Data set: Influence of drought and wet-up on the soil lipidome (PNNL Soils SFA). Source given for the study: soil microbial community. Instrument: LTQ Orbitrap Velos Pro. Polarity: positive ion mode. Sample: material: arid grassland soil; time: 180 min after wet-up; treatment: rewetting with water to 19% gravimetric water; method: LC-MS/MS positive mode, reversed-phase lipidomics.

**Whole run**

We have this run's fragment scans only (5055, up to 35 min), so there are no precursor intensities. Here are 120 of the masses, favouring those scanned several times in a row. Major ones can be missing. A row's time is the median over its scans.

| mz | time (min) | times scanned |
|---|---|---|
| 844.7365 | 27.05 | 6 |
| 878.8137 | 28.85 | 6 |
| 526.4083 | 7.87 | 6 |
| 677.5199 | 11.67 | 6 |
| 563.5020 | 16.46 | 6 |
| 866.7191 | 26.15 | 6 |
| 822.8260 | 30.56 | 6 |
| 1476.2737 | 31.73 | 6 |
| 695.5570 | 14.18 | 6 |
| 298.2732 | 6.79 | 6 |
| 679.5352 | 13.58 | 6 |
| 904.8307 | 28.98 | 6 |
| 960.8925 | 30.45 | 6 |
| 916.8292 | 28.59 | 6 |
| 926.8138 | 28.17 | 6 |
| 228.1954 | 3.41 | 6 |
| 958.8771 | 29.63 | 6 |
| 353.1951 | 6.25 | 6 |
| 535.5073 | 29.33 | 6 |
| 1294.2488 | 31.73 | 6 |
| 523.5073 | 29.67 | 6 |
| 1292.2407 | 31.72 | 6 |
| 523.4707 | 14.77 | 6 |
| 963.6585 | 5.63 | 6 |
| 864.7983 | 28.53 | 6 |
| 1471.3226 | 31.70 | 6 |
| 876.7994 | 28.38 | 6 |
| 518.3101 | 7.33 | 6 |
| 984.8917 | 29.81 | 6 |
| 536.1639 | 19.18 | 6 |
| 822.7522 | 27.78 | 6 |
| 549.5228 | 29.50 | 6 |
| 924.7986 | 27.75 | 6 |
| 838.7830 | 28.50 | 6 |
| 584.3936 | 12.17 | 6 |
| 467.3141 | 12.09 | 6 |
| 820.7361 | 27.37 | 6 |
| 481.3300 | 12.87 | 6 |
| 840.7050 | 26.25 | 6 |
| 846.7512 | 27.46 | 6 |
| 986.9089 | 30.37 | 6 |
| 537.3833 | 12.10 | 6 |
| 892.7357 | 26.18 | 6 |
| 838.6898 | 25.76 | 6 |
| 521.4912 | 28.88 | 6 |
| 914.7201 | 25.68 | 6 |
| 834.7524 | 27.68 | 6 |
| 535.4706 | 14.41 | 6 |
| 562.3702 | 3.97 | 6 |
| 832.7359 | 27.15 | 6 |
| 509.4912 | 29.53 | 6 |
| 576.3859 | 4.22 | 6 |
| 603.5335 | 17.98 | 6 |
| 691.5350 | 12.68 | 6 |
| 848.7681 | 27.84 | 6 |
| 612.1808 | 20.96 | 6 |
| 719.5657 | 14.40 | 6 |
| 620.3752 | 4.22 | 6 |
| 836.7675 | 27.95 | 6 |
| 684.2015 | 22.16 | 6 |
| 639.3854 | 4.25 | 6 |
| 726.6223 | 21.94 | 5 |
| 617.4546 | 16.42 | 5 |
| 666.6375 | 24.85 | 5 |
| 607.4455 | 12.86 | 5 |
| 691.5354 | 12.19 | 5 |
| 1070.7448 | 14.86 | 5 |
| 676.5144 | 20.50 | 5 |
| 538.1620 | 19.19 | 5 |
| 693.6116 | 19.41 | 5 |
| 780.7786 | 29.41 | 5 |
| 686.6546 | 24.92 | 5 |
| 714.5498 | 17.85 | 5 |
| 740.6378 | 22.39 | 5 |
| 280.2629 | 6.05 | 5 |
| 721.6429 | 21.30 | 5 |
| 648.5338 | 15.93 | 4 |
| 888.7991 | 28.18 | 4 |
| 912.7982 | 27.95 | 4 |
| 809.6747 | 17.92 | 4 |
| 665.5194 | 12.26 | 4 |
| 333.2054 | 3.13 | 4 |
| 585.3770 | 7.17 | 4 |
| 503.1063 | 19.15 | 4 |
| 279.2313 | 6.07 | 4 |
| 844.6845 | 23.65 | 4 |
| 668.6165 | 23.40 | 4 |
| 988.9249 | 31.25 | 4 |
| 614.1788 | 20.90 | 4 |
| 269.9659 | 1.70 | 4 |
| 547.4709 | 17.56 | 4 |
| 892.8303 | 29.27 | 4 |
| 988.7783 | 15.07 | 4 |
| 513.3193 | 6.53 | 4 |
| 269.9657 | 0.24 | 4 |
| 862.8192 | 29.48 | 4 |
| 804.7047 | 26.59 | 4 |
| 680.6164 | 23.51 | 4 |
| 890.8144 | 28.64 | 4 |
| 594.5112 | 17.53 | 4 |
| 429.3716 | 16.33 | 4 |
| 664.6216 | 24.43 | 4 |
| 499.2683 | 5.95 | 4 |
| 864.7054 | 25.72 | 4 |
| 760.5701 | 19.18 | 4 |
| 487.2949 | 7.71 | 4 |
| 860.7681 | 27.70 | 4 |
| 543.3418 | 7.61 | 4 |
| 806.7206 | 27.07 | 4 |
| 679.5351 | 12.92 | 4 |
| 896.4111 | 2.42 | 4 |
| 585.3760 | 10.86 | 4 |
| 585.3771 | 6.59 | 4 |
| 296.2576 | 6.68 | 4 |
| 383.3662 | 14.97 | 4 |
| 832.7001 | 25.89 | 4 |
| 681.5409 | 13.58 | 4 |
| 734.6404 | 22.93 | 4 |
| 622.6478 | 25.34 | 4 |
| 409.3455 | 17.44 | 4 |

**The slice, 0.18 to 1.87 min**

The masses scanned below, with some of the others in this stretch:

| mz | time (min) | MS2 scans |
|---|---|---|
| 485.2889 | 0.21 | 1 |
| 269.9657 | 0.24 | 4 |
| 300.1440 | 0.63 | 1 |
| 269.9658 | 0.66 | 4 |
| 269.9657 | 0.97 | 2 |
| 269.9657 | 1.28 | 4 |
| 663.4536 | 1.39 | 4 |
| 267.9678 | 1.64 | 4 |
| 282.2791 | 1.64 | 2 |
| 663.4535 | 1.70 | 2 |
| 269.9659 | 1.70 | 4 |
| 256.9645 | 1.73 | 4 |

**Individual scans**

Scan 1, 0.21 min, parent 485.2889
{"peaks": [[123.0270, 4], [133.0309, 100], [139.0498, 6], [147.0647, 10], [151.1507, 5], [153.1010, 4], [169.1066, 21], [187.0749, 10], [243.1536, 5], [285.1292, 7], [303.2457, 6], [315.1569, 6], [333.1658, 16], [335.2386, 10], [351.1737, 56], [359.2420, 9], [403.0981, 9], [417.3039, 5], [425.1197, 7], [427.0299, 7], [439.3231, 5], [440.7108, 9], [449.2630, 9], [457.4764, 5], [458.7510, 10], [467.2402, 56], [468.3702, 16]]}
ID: Small ions: 147.0647 C6H11O4+, 139.0498 C6H7N2O2+. No confident formula. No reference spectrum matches.

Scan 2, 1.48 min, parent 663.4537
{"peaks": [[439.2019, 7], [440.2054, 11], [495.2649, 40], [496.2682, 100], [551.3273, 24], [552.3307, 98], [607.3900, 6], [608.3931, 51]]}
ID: The ion is C42H64O4P+. Much of the strong signal is not assigned to this ion.

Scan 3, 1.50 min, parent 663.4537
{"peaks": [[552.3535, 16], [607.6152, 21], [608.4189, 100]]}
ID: The ion is C42H64O4P+. A better scan would help confirm this.

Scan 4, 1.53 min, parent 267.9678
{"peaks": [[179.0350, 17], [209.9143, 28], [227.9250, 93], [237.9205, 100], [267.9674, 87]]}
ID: Reads as inorganic or metal-containing ion.

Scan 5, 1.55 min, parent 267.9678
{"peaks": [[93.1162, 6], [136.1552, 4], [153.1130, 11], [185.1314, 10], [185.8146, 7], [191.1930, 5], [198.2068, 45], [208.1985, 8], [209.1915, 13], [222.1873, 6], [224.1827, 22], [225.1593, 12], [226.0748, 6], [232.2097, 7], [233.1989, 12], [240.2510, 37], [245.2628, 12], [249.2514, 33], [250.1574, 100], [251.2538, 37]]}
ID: Reads as inorganic or metal-containing ion. A better scan would help confirm this.

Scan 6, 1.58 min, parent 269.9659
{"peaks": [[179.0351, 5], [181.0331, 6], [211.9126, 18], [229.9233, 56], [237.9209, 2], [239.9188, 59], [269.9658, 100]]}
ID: Reads as inorganic or metal-containing ion.

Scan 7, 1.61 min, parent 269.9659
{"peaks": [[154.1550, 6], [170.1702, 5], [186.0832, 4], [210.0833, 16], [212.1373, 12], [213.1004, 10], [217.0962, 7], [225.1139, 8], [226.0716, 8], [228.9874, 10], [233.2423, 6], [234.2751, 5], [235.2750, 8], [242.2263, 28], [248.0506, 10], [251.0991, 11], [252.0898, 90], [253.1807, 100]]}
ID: Reads as inorganic or metal-containing ion. A better scan would help confirm this.

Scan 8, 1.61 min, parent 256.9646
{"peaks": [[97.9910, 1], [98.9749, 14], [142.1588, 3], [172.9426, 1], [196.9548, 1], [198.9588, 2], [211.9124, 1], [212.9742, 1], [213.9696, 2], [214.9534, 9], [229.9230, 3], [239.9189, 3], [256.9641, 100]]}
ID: Reads as inorganic or metal-containing ion.

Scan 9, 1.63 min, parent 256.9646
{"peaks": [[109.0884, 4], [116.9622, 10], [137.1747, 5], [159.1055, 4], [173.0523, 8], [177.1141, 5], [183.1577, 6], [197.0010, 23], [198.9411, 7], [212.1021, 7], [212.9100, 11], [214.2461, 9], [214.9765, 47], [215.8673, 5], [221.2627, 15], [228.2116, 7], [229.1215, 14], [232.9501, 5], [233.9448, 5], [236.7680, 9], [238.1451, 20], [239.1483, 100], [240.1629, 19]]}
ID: Reads as inorganic or metal-containing ion. A better scan would help confirm this.

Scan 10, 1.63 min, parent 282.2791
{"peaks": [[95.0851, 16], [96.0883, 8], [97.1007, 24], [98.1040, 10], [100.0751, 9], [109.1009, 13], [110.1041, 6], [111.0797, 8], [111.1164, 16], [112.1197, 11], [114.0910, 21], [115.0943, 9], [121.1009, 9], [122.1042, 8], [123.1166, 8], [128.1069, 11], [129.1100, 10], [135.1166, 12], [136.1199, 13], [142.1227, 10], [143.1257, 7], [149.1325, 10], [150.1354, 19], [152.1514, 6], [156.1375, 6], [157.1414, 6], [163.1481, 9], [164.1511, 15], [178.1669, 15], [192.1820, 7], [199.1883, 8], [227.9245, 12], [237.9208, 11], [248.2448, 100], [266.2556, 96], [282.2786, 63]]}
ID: The ion is C18H36NO+. Much of the strong signal is not assigned to this ion.

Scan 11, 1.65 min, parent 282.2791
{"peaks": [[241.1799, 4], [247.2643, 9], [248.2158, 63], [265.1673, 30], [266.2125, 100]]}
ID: Best ion formula, uncertain: C18H36NO+. A better scan would help confirm this. Much of the strong signal is not assigned to this ion.

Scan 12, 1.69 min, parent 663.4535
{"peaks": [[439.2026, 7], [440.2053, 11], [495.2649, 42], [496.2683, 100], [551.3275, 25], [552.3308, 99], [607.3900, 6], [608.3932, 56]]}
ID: The ion is C42H64O4P+.

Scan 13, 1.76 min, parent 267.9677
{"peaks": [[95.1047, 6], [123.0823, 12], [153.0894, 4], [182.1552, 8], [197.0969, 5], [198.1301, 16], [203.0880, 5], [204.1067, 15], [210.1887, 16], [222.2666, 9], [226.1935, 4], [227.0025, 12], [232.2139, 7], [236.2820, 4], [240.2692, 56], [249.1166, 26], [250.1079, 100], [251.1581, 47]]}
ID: Reads as inorganic or metal-containing ion. A better scan would help confirm this.

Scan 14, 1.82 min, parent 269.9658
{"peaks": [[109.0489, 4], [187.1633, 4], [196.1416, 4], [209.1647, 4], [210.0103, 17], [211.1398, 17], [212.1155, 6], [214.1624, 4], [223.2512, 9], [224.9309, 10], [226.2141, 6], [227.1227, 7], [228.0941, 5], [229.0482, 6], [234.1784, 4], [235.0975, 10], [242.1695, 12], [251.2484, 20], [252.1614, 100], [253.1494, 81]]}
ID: Reads as inorganic or metal-containing ion. A better scan would help confirm this.

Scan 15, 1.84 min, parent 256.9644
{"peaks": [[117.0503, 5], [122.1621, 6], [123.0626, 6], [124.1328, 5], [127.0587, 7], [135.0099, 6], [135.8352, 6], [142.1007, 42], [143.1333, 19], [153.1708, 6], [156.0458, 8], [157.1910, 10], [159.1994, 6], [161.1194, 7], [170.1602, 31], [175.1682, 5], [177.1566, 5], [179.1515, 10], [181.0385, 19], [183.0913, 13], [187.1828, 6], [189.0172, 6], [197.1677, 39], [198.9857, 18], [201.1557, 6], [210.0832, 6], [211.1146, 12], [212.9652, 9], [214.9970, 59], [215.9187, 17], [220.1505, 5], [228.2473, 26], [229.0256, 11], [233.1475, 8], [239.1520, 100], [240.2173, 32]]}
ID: Reads as inorganic or metal-containing ion. A better scan would help confirm this.

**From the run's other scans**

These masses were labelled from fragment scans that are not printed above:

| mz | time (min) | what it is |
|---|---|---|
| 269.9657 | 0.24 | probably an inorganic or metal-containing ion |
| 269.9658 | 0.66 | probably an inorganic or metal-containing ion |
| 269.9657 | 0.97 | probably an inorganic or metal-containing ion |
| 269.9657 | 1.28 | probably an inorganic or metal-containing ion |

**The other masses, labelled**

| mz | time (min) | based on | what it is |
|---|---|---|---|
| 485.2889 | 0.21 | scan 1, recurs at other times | not assigned (perhaps background, or a peak's tail) |
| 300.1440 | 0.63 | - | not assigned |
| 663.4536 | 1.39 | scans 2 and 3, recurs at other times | probably C42H64O4P+ (the spectrum may be mixed) (perhaps background, or a peak's tail) |
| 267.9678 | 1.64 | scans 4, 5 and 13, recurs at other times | probably an inorganic or metal-containing ion (perhaps background, or a peak's tail) |
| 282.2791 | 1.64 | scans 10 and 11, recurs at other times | probably C18H36NO+ (the spectrum may be mixed) (perhaps background, or a peak's tail) |
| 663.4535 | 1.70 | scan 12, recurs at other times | probably C42H64O4P+ (perhaps background, or a peak's tail) |
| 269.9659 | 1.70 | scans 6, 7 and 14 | probably an inorganic or metal-containing ion |
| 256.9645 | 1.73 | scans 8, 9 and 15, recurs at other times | probably an inorganic or metal-containing ion (perhaps background, or a peak's tail) |